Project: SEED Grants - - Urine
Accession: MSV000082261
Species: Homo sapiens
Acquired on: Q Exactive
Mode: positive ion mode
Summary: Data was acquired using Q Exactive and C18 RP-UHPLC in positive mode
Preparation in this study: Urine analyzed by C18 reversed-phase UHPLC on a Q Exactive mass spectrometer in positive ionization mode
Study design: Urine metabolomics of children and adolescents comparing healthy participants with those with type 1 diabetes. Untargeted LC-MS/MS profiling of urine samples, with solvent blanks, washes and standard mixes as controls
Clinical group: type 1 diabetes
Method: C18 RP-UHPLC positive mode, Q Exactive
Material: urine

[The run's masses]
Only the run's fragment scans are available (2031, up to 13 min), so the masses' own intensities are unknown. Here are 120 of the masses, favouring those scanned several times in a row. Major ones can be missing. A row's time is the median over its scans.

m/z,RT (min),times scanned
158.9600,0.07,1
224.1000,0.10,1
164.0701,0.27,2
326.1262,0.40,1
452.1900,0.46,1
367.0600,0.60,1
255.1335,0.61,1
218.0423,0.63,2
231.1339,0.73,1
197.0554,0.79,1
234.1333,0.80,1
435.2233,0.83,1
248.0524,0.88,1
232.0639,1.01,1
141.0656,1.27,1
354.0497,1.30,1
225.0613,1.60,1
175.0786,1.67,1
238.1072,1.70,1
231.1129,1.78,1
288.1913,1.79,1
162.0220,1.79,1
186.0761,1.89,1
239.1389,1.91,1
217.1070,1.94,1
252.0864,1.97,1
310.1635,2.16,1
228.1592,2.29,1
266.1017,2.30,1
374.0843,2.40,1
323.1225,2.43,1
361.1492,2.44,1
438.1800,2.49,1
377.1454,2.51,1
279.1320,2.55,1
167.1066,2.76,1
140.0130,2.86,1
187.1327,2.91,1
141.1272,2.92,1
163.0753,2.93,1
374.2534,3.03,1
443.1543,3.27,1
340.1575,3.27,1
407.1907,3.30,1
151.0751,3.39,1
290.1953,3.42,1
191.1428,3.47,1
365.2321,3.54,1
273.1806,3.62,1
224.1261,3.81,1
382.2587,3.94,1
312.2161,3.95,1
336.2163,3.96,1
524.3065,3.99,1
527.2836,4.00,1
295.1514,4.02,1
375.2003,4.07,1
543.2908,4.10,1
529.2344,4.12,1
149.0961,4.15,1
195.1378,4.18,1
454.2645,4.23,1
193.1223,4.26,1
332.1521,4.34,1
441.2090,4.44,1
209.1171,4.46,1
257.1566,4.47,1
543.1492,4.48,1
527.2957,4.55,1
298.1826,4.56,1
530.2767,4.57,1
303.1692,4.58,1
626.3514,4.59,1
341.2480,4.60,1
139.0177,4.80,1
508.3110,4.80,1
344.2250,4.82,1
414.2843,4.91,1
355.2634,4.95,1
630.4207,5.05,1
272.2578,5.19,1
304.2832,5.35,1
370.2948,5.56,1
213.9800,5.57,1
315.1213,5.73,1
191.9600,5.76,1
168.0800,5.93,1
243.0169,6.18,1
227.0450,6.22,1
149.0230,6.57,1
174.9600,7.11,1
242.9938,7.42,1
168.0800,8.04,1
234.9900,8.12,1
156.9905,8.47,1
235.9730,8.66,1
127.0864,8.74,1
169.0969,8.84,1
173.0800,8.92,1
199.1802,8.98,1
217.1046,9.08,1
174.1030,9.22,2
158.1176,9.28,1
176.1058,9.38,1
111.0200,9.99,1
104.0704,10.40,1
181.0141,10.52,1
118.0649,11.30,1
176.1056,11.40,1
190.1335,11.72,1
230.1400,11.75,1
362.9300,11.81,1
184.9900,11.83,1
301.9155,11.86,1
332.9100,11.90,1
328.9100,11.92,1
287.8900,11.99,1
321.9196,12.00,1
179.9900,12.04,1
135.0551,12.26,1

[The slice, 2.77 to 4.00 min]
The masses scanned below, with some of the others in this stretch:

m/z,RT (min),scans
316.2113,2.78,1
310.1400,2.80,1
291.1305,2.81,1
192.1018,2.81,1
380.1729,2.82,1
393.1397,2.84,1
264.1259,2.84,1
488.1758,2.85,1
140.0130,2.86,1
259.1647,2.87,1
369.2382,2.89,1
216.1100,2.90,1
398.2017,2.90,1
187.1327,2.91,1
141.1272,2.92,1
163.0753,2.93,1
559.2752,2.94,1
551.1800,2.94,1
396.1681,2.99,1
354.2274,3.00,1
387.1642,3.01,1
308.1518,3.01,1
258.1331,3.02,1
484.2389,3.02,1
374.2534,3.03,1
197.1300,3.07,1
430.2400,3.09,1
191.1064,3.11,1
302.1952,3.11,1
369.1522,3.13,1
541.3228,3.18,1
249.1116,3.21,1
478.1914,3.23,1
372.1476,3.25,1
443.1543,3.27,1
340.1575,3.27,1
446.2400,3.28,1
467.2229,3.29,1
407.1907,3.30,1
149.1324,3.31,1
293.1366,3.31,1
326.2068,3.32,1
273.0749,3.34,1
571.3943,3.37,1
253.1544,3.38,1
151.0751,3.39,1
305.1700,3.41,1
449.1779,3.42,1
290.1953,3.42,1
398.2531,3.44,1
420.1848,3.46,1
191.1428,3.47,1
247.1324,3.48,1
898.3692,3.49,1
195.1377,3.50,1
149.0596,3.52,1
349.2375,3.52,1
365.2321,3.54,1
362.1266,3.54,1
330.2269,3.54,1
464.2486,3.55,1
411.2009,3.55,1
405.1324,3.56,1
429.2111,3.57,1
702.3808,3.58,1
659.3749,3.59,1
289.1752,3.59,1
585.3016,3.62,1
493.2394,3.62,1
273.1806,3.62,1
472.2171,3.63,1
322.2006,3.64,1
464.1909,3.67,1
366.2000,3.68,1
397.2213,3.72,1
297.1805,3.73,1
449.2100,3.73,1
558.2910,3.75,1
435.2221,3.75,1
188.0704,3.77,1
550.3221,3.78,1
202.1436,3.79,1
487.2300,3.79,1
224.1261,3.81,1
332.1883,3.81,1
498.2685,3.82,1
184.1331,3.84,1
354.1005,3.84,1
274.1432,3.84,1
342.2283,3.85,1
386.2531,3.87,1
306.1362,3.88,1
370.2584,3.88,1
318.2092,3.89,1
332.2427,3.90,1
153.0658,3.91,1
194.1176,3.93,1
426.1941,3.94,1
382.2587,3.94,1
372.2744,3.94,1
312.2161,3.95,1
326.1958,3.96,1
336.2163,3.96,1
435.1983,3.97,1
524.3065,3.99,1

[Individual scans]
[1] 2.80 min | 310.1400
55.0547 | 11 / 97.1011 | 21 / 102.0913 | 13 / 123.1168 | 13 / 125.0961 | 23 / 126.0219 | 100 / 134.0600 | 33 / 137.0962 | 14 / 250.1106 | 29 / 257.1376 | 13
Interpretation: Fragments with one fitting formula: 137.0962 C9H13O+, 125.0961 C8H13O+, 123.1168 C9H15+, 102.0913 C5H12NO+, 97.1011 C7H13+, 55.0547 C4H7+.

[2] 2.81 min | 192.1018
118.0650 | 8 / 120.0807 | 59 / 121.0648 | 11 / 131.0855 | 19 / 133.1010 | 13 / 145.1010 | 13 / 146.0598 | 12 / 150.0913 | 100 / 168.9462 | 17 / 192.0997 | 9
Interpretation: Ion formula C11H14NO2+; adduct and structure open. Possibly formed in the source.
Fragment ions: 118.0650 = C8H8N+ loss of C3H6O2 | 120.0807 = C8H10N+ loss of C3H4O2 | 121.0648 = C8H9O+ loss of C3H5NO | 131.0855 = C10H11+ loss of CH3NO2 | 133.1010 = C10H13+ loss of CHNO2 | 146.0598 = C9H8NO+ loss of C2H6O | 150.0913 = C9H12NO+ loss of C2H2O | 192.0997 = C11H14NO2+ (precursor)

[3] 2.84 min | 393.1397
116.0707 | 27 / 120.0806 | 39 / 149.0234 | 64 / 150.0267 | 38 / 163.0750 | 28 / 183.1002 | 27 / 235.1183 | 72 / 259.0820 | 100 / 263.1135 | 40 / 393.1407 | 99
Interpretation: Candidate ion formulas, none certain: C17H21N4O7+ 0.53. Top candidate: [M+H]+ of C17H20N4O7. Assuming C17H21N4O7+: assigned product ions: 263.1135 C12H15N4O3+, 163.0750 C10H11O2+, 149.0234 C8H5O3+, 120.0806 C8H10N+, 116.0707 C5H10NO2+.

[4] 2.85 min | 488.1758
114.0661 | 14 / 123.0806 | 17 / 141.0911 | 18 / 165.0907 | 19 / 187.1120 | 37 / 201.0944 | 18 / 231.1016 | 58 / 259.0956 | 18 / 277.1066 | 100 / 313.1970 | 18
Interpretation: Ion C21H30NO12+, likely [M+NH4]+ of C21H26O12; structure open.
Fragment ions: 123.0806 = C8H11O+ | 141.0911 = C8H13O2+ | 165.0907 = C10H13O2+ | 187.1120 = C13H15O+ | 231.1016 = C14H15O3+ | 259.0956 = C15H15O4+ | 277.1066 = C15H17O5+

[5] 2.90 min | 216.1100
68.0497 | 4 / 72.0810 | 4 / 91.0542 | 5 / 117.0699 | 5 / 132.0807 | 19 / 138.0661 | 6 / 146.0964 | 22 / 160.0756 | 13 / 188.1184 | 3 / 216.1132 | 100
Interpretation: Ion formula probably C12H14N3O+.
Fragment ions: 68.0497 = C4H6N+ | 72.0810 = C4H10N+ | 91.0542 = C7H7+ | 117.0699 = C9H9+ loss of C3H5N3O | 132.0807 = C9H10N+ loss of C3H4N2O | 138.0661 = C6H8N3O+ loss of C6H6 | 146.0964 = C10H12N+ loss of C2H2N2O | 160.0756 = C10H10NO+ loss of C2H4N2 | 188.1184 = C11H14N3+ loss of CO | 216.1132 = C12H14N3O+ (precursor)

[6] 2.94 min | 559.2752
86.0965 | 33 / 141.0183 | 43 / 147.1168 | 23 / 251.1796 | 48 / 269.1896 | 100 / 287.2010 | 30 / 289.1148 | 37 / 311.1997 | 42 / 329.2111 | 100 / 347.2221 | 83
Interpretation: Fragments with one fitting formula: 147.1168 C11H15+, 141.0183 C6H5O4+, 86.0965 C5H12N+. Possible markers: 86.0965 (leucine or isoleucine immonium). Candidate ion formulas, none certain: C28H39N4O8+ 0.16.

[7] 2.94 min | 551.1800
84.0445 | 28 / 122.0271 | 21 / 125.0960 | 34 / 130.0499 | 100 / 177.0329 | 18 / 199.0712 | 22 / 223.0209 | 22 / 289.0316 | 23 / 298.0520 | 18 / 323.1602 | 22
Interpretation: Fragments with one fitting formula: 130.0499 C5H8NO3+, 125.0960 C8H13O+, 84.0445 C4H6NO+. Possible markers: 84.0445 (glutamate or glutamine fragment).

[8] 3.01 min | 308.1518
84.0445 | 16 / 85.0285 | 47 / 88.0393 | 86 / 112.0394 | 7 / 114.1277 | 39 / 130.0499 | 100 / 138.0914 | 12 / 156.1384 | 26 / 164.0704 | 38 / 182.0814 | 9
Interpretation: Candidate ion formulas, none certain: C13H26NO5S+ 0.77. Top candidate: [M+H]+ of C13H25NO5S. Assuming C13H26NO5S+: fragment formulas: 164.0704 C9H10NO2+, 156.1384 C9H18NO+, 138.0914 C8H12NO+, 130.0499 C5H8NO3+, 114.1277 C7H16N+, 112.0394 C5H6NO2+, 88.0393 C3H6NO2+, 85.0285 C4H5O2+, 84.0445 C4H6NO+.

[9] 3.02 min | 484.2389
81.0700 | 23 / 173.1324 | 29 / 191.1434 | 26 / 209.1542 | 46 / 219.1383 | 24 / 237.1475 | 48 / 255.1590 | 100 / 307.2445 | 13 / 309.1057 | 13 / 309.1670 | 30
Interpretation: Ion C20H38NO12+, likely [M+NH4]+ of C20H34O12; structure open. Class: Fatty Acyls.
Fragment ions: 81.0700 = C6H9+ | 173.1324 = C13H17+ | 191.1434 = C13H19O+ | 209.1542 = C13H21O2+ | 219.1383 = C14H19O2+ | 237.1475 = C14H21O3+ | 255.1590 = C14H23O4+

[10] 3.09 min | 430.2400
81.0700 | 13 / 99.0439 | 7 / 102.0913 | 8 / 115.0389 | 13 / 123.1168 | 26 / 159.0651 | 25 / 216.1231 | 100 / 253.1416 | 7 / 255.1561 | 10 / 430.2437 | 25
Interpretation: Fragments with one fitting formula: 159.0651 C7H11O4+, 123.1168 C9H15+, 115.0389 C5H7O3+, 102.0913 C5H12NO+, 99.0439 C5H7O2+, 81.0700 C6H9+. Candidate ion formulas, none certain: C19H37NNaO8+ 0.14.

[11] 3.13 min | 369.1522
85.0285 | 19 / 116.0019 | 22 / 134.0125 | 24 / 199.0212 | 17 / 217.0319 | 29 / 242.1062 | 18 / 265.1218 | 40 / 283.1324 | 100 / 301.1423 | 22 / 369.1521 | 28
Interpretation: Ion formula probably C16H26NaO8+.

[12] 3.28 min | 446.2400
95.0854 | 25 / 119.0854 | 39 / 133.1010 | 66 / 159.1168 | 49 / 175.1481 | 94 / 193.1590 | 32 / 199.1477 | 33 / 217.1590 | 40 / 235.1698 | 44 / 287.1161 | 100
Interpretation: Ion C21H36NO9+, likely [M+NH4]+ of C21H32O9; structure open.
Fragment ions: 95.0854 = C7H11+ | 119.0854 = C9H11+ | 133.1010 = C10H13+ | 159.1168 = C12H15+ | 175.1481 = C13H19+ | 193.1590 = C13H21O+ | 199.1477 = C15H19+ | 217.1590 = C15H21O+ | 235.1698 = C15H23O2+

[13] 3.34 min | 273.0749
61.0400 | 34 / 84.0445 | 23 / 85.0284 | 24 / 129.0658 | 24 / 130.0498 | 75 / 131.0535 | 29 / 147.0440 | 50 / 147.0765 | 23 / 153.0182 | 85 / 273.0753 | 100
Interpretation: Ion C15H13O5+, likely [M+H]+ of C15H12O5; structure open.

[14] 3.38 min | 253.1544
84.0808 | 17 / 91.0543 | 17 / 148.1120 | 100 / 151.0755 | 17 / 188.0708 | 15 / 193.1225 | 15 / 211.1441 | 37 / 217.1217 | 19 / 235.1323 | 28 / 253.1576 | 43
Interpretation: Ion formula probably C13H21N2O3+. Another ion of the same compound would help confirm this.
Fragment ions: 84.0808 = C5H10N+ | 91.0543 = C7H7+ | 148.1120 = C10H14N+ | 151.0755 = C9H11O2+ | 193.1225 = C12H17O2+ loss of CH4N2O | 211.1441 = C11H19N2O2+ loss of C2H2O | 253.1576 = C13H21N2O3+ (precursor)

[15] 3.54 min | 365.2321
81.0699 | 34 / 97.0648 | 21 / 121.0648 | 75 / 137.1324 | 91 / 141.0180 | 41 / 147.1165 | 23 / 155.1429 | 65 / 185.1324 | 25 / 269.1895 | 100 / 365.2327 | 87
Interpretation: Ion C21H33O5+, likely [M+H]+ of C21H32O5; structure open.
Candidates for C21H32O5 [M+H]+, with the chance of each: Tetrahydrocortisone, CC12CCC(O)CC1CCC1C2C(=O)CC2(C)C1CCC2(O)C(=O)CO 0.22 | other 0.78
Fragment ions: 81.0699 = C6H9+ | 97.0648 = C6H9O+ | 121.0648 = C8H9O+ | 137.1324 = C10H17+ | 141.0180 = C6H5O4+ | 147.1165 = C11H15+ | 155.1429 = C10H19O+ | 185.1324 = C14H17+ | 269.1895 = C19H25O+ | 365.2327 = C21H33O5+ (precursor)

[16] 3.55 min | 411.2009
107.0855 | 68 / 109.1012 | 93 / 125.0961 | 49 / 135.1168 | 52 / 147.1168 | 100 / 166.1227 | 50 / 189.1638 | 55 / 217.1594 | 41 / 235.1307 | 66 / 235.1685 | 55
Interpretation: Ion formula probably C21H31O8+.
Fragment ions: 107.0855 = C8H11+ | 109.1012 = C8H13+ | 125.0961 = C8H13O+ | 135.1168 = C10H15+ | 147.1168 = C11H15+ | 189.1638 = C14H21+ | 217.1594 = C15H21O+ | 235.1685 = C15H23O2+

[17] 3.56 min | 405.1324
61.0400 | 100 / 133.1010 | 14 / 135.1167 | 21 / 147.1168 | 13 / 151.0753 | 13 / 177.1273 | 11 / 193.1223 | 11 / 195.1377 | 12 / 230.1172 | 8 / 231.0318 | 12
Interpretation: Fragments with one fitting formula: 147.1168 C11H15+, 135.1167 C10H15+, 133.1010 C10H13+. Candidate ion formulas, none certain: C16H25N2O8S+ 0.19.

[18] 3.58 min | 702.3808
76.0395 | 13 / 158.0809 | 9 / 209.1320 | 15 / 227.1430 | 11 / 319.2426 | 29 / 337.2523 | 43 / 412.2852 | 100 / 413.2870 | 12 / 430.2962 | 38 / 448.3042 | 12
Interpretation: Fragments with one fitting formula: 158.0809 C7H12NO3+, 76.0395 C2H6NO2+.

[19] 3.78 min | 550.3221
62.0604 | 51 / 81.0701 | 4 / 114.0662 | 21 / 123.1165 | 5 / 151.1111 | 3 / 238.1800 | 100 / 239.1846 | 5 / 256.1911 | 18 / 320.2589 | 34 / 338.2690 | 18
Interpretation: Ion C26H48NO11+, likely [M+H]+ of C26H47NO11; structure open.
Fragment ions: 62.0604 = C2H8NO+ | 81.0701 = C6H9+ | 123.1165 = C9H15+ | 238.1800 = C14H24NO2+ | 256.1911 = C14H26NO3+ | 320.2589 = C20H34NO2+ | 338.2690 = C20H36NO3+

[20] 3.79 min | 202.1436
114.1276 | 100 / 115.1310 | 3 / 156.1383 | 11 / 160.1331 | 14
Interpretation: Likely N-Acetylaminooctanoic acid, CCCCCCC(NC(C)=O)C(=O)O (C10H19NO3, [M+H]+).
Candidates for C10H19NO3 [M+H]+, with the chance of each: N-Acetylaminooctanoic acid, CCCCCCC(NC(C)=O)C(=O)O 0.73 | other 0.27
Fragment ions: 114.1276 = C7H16N+ loss of C3H4O3 | 156.1383 = C9H18NO+ loss of CH2O2 | 160.1331 = C8H18NO2+ loss of C2H2O

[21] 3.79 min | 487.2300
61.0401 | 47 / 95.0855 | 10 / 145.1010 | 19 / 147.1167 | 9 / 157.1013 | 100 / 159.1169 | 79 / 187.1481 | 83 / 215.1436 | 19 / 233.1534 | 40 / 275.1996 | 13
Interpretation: Fragments with one fitting formula: 159.1169 C12H15+, 157.1013 C12H13+, 147.1167 C11H15+, 145.1010 C11H13+, 95.0855 C7H11+.

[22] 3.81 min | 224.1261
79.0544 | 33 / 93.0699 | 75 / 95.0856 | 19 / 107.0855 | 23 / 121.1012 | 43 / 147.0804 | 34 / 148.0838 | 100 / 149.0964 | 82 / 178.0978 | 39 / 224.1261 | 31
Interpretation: Appears at about the same time as scan 20, and the two masses fit one molecule, C10H19NO3, as [M+H]+ there and [M+Na]+ here. So this ion is probably C10H19NNaO3+.
Fragment ions: 79.0544 = C6H7+ | 93.0699 = C7H9+ | 95.0856 = C7H11+ | 107.0855 = C8H11+ | 121.1012 = C9H13+ | 147.0804 = C10H11O+ | 149.0964 = C10H13O+ | 224.1261 = C10H19NNaO3+ (precursor)

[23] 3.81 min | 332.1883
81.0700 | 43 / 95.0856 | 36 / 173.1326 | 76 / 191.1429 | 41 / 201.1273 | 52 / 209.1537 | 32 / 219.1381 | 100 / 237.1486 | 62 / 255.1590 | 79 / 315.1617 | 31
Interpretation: Ion formula C16H30NO4S+; adduct and structure open.
Fragment ions: 81.0700 = C6H9+ | 95.0856 = C7H11+ | 173.1326 = C13H17+ | 191.1429 = C13H19O+ | 201.1273 = C14H17O+ | 209.1537 = C13H21O2+ | 219.1381 = C14H19O2+ | 237.1486 = C14H21O3+ | 255.1590 = C14H23O4+ loss of C2H7NS | 315.1617 = C16H27O4S+ loss of NH3

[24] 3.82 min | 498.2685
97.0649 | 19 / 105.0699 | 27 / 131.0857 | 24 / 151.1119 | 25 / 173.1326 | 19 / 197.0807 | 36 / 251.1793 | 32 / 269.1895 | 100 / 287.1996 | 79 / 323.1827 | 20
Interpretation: Ion C25H40NO9+, likely [M+NH4]+ of C25H36O9; structure open. Class: Steroids and steroid derivatives.
Fragment ions: 97.0649 = C6H9O+ | 105.0699 = C8H9+ | 131.0857 = C10H11+ | 151.1119 = C10H15O+ | 173.1326 = C13H17+ | 197.0807 = C10H13O4+ | 251.1793 = C19H23+ | 269.1895 = C19H25O+ | 287.1996 = C19H27O2+

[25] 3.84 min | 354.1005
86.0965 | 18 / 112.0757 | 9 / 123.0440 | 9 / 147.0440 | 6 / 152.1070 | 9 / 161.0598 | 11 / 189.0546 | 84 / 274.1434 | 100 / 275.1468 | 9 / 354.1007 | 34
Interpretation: Ion C16H20NO6S+, likely [M+H]+ of C16H19NO6S; structure open.
Candidates for C16H19NO6S [M+H]+, with the chance of each: O=C(C=CC=Cc1ccc(O)c(OS(=O)(=O)O)c1)N1CCCCC1 (in silico) 0.08 | O=C(C=CC=Cc1ccc(OS(=O)(=O)O)c(O)c1)N1CCCCC1 (in silico) 0.07 | other 0.85
Fragment ions: 86.0965 = C5H12N+ | 112.0757 = C6H10NO+ | 123.0440 = C7H7O2+ | 147.0440 = C9H7O2+ | 152.1070 = C9H14NO+ | 161.0598 = C10H9O2+ | 189.0546 = C11H9O3+ | 274.1434 = C16H20NO3+ loss of SO3 | 354.1007 = C16H20NO6S+ (precursor)

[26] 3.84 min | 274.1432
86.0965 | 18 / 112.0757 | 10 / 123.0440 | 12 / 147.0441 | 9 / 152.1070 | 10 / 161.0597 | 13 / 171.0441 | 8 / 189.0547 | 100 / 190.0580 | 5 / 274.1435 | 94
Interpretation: Ion formula C16H20NO3+; adduct and structure open.
Fragment ions: 86.0965 = C5H12N+ | 112.0757 = C6H10NO+ | 123.0440 = C7H7O2+ | 147.0441 = C9H7O2+ | 152.1070 = C9H14NO+ | 161.0597 = C10H9O2+ | 171.0441 = C11H7O2+ | 189.0547 = C11H9O3+ loss of C5H11N | 274.1435 = C16H20NO3+ (precursor)

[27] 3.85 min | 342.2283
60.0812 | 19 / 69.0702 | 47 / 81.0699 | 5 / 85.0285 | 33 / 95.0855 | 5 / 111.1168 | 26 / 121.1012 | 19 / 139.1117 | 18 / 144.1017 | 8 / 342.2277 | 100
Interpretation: CAR 11:2;O, C18H31NO5, [M+H]+; acylcarnitine by its class-specific fragments. The places of the oxygens and of any double bond are not determined.
Fragment ions: 60.0812 = C3H10N+ | 69.0702 = C5H9+ | 81.0699 = C6H9+ | 85.0285 = C4H5O2+ | 95.0855 = C7H11+ | 111.1168 = C8H15+ | 121.1012 = C9H13+ | 139.1117 = C9H15O+ | 144.1017 = C7H14NO2+ | 342.2277 = C18H32NO5+ (precursor)

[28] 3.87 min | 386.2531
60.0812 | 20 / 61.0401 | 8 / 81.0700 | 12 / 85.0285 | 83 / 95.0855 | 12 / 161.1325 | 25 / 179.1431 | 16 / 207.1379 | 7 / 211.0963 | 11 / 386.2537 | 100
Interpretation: CAR 13:2;O2, C20H35NO6, [M+H]+; acylcarnitine by its class-specific fragments. Only the carbons, unsaturation and extra oxygens of the chain are known.
Fragment ions: 60.0812 = C3H10N+ | 81.0700 = C6H9+ | 85.0285 = C4H5O2+ | 95.0855 = C7H11+ | 161.1325 = C12H17+ | 179.1431 = C12H19O+ | 207.1379 = C13H19O2+ | 211.0963 = C11H15O4+ | 386.2537 = C20H36NO6+ (precursor)

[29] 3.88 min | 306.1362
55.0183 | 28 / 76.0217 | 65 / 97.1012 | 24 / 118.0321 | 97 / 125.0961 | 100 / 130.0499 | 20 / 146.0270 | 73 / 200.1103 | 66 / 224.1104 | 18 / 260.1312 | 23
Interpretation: Ion C13H24NO5S+, likely [M+H]+ of C13H23NO5S; structure open. Class: Carboxylic acids and derivatives.
Fragment ions: 55.0183 = C3H3O+ | 76.0217 = C2H6NS+ | 97.1012 = C7H13+ | 118.0321 = C4H8NOS+ | 125.0961 = C8H13O+ | 130.0499 = C5H8NO3+ | 146.0270 = C5H8NO2S+ | 200.1103 = C10H18NOS+ | 224.1104 = C12H18NOS+ | 260.1312 = C12H22NO3S+ loss of CH2O2

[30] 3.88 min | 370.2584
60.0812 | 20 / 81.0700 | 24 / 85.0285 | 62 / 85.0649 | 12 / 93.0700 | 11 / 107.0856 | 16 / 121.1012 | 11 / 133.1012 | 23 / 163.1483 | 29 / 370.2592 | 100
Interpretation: [M+H]+ of CAR 13:2;O, C20H35NO5 (rule-based lipid annotation). The places of the oxygens and of any double bond are not determined.
Fragment ions: 60.0812 = C3H10N+ | 81.0700 = C6H9+ | 85.0285 = C4H5O2+ | 85.0649 = C5H9O+ | 93.0700 = C7H9+ | 107.0856 = C8H11+ | 121.1012 = C9H13+ | 133.1012 = C10H13+ | 163.1483 = C12H19+ | 370.2592 = C20H36NO5+ (precursor)

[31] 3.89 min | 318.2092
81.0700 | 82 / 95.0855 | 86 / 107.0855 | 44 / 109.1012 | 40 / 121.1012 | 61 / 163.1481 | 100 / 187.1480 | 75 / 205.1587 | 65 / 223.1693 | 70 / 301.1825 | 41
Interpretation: Ion C16H32NO3S+, likely [M+NH4]+ of C16H28O3S; structure open.
Fragment ions: 81.0700 = C6H9+ | 95.0855 = C7H11+ | 107.0855 = C8H11+ | 109.1012 = C8H13+ | 121.1012 = C9H13+ | 163.1481 = C12H19+ | 187.1480 = C14H19+ | 205.1587 = C14H21O+ | 223.1693 = C14H23O2+ | 301.1825 = C16H29O3S+ loss of NH3

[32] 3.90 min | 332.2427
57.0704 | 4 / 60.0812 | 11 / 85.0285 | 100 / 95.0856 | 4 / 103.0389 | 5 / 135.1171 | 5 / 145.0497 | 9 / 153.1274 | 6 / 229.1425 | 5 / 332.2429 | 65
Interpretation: acylcarnitine; CAR 10:0;O; C17H33NO5; [M+H]+.
Fragment ions: 57.0704 = C4H9+ | 60.0812 = C3H10N+ | 85.0285 = C4H5O2+ | 95.0856 = C7H11+ | 103.0389 = C4H7O3+ | 135.1171 = C10H15+ | 145.0497 = C6H9O4+ | 153.1274 = C10H17O+ | 229.1425 = C12H21O4+ | 332.2429 = C17H34NO5+ (precursor)

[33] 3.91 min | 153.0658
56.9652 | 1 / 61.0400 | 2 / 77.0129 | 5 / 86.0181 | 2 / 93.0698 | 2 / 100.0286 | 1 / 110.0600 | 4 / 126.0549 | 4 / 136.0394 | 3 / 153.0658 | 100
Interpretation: Ion formula C7H9N2O2+; adduct and structure open.
Fragment ions: 77.0129 = C4HN2+ loss of C3H8O2 | 110.0600 = C6H8NO+ loss of HNCO | 126.0549 = C6H8NO2+ loss of HCN | 136.0394 = C7H6NO2+ loss of NH3 | 153.0658 = C7H9N2O2+ (precursor)

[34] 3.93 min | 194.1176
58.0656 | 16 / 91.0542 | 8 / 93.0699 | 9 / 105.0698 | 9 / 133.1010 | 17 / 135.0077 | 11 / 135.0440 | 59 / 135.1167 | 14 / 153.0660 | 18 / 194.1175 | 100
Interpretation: Ion formula C11H16NO2+; adduct and structure open.
Fragment ions: 58.0656 = C3H8N+ | 91.0542 = C7H7+ | 93.0699 = C7H9+ | 105.0698 = C8H9+ loss of C3H7NO2 | 133.1010 = C10H13+ loss of CH3NO2 | 135.0440 = C8H7O2+ loss of C3H9N | 135.1167 = C10H15+ loss of CHNO2 | 194.1175 = C11H16NO2+ (precursor)

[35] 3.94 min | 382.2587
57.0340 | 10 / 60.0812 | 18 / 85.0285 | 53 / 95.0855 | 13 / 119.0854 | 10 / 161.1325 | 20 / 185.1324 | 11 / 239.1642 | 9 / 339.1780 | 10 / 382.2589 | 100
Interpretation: Lipid: CAR 14:3;O (C21H35NO5, [M+H]+). The places of the oxygens and of any double bond are not determined.
Fragment ions: 57.0340 = C3H5O+ | 60.0812 = C3H10N+ | 85.0285 = C4H5O2+ | 95.0855 = C7H11+ | 119.0854 = C9H11+ | 161.1325 = C12H17+ | 185.1324 = C14H17+ | 239.1642 = C14H23O3+ | 382.2589 = C21H36NO5+ (precursor)

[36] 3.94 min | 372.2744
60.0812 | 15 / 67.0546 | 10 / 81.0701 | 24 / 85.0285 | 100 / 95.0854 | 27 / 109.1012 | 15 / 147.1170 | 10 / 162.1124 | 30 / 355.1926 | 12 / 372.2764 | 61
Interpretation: CAR 13:1;O, C20H37NO5, [M+H]+; acylcarnitine by its class-specific fragments.
Fragment ions: 60.0812 = C3H10N+ | 67.0546 = C5H7+ | 81.0701 = C6H9+ | 85.0285 = C4H5O2+ | 95.0854 = C7H11+ | 109.1012 = C8H13+ | 147.1170 = C11H15+ | 162.1124 = C7H16NO3+ | 372.2764 = C20H38NO5+ (precursor)

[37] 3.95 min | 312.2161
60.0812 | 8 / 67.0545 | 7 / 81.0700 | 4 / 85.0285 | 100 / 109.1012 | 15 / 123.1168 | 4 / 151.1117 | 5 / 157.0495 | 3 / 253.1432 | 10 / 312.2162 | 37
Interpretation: Lipid: CAR 10:2 (C17H29NO4, [M+H]+). The chain is known only by its carbons and double bonds.
Fragment ions: 60.0812 = C3H10N+ | 67.0545 = C5H7+ | 85.0285 = C4H5O2+ | 109.1012 = C8H13+ | 123.1168 = C9H15+ | 151.1117 = C10H15O+ | 253.1432 = C14H21O4+ loss of C3H9N | 312.2162 = C17H30NO4+ (precursor)

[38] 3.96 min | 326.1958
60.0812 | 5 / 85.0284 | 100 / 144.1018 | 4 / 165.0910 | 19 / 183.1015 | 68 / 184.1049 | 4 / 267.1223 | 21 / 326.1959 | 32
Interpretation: CAR 10:3;O, C17H27NO5, [M+H]+; acylcarnitine by its class-specific fragments.
Fragment ions: 60.0812 = C3H10N+ | 85.0284 = C4H5O2+ | 165.0910 = C10H13O2+ | 183.1015 = C10H15O3+ | 267.1223 = C14H19O5+ loss of C3H9N | 326.1959 = C17H28NO5+ (precursor)

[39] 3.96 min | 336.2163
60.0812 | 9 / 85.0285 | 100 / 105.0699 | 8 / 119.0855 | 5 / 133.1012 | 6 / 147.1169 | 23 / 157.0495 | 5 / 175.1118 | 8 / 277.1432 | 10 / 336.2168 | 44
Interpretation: Ion formula C19H30NO4+; adduct and structure open. Class: Fatty Acyls.
Fragment ions: 60.0812 = C3H10N+ | 85.0285 = C4H5O2+ | 105.0699 = C8H9+ | 119.0855 = C9H11+ | 133.1012 = C10H13+ | 147.1169 = C11H15+ | 157.0495 = C7H9O4+ | 175.1118 = C12H15O+ | 277.1432 = C16H21O4+ loss of C3H9N | 336.2168 = C19H30NO4+ (precursor)

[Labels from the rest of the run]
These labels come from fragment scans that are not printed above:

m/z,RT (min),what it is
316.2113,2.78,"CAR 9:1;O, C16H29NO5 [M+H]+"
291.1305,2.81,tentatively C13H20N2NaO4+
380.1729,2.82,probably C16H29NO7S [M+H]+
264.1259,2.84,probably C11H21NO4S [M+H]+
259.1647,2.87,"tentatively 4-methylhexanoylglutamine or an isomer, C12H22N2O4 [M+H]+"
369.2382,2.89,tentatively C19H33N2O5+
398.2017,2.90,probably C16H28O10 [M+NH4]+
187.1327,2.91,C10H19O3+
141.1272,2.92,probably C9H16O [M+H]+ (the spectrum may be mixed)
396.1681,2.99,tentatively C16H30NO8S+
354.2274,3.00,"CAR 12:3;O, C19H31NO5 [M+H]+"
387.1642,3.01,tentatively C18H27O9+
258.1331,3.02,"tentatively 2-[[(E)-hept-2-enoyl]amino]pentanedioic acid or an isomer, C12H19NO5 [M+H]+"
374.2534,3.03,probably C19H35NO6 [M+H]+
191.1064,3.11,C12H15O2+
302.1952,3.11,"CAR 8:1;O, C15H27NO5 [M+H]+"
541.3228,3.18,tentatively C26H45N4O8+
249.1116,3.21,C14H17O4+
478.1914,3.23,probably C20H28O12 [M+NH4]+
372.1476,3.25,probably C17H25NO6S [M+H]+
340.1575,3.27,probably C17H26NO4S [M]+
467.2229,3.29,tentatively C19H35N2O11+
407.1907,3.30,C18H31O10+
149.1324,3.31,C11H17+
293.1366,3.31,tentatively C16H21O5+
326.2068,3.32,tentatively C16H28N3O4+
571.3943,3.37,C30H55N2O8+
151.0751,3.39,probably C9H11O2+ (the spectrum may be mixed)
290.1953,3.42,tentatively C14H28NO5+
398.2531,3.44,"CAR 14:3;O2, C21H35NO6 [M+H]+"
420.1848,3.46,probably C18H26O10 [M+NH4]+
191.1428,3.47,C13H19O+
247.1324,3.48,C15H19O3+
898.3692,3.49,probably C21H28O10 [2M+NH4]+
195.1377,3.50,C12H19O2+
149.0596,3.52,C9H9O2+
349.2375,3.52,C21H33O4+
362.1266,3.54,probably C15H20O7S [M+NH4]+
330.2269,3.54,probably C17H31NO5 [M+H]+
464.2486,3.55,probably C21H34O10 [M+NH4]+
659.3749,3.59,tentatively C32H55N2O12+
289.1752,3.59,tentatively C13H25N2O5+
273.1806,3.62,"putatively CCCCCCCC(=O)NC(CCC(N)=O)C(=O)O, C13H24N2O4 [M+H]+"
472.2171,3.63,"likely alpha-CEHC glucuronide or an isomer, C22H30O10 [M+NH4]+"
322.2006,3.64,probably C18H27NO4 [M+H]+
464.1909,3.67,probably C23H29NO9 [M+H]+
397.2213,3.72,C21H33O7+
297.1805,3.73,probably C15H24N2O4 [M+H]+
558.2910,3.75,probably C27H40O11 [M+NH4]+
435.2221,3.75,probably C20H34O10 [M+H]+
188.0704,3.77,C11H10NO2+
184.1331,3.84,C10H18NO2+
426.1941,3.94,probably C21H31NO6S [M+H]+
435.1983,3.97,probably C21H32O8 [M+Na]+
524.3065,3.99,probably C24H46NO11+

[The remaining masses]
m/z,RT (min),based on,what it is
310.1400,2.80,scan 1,unlabelled
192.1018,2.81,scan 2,C11H14NO2+
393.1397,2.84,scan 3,unlabelled
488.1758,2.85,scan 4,probably C21H26O12 [M+NH4]+
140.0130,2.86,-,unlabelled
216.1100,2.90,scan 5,tentatively C12H14N3O+
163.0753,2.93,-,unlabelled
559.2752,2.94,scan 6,unlabelled
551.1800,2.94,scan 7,unlabelled
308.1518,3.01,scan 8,unlabelled
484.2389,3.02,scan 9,probably C20H34O12 [M+NH4]+
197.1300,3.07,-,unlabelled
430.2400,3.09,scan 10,unlabelled
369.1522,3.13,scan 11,tentatively C16H26NaO8+
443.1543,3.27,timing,probably [M+H-H2O]+ of the molecule that gives 478.1914 (C20H28O12)
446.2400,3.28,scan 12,probably C21H32O9 [M+NH4]+
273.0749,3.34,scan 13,probably C15H12O5 [M+H]+
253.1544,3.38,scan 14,tentatively C13H21N2O3+
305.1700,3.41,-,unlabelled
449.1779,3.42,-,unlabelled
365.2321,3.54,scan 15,probably C21H32O5 [M+H]+
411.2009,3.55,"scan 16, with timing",probably [M+H-2H2O]+ of the molecule that gives 464.2486 (C21H34O10)
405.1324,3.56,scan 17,unlabelled
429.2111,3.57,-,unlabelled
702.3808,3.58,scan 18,unlabelled
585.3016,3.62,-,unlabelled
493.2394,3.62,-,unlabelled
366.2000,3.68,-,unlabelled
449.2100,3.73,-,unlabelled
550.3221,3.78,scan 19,probably C26H47NO11 [M+H]+
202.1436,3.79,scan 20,"likely N-Acetylaminooctanoic acid, C10H19NO3 [M+H]+"
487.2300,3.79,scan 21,unlabelled
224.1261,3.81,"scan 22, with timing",probably [M+Na]+ of the molecule that gives 202.1436 (likely N-Acetylaminooctanoic acid)
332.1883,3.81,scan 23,C16H30NO4S+
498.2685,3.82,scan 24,probably C25H36O9 [M+NH4]+
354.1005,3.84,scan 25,probably C16H19NO6S [M+H]+
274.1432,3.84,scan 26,C16H20NO3+
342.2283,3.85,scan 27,"CAR 11:2;O, C18H31NO5 [M+H]+"
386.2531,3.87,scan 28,"CAR 13:2;O2, C20H35NO6 [M+H]+"
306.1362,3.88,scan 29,probably C13H23NO5S [M+H]+
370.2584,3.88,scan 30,"CAR 13:2;O, C20H35NO5 [M+H]+"
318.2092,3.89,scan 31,probably C16H28O3S [M+NH4]+
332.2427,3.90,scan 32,"CAR 10:0;O, C17H33NO5 [M+H]+"
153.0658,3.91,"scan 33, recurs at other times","C7H9N2O2+ (perhaps background, or a peak's tail)"
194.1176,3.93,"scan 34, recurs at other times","C11H16NO2+ (perhaps background, or a peak's tail)"
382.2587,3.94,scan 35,"CAR 14:3;O, C21H35NO5 [M+H]+"
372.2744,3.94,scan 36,"CAR 13:1;O, C20H37NO5 [M+H]+"
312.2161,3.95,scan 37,"CAR 10:2, C17H29NO4 [M+H]+"
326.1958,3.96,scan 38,"CAR 10:3;O, C17H27NO5 [M+H]+"
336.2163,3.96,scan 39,C19H30NO4+

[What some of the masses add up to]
- At 3.23 min, 2 masses probably come from one molecule, C20H28O12: 478.1914 [M+NH4]+ and 443.1543 [M+H-H2O]+.
- At 3.55 min, 2 masses probably come from one molecule, C21H34O10: 464.2486 [M+NH4]+ and 411.2009 [M+H-2H2O]+.
- At 3.79 min, 2 masses probably come from one molecule, likely N-Acetylaminooctanoic acid (C10H19NO3): 202.1436 [M+H]+ and 224.1261 [M+Na]+.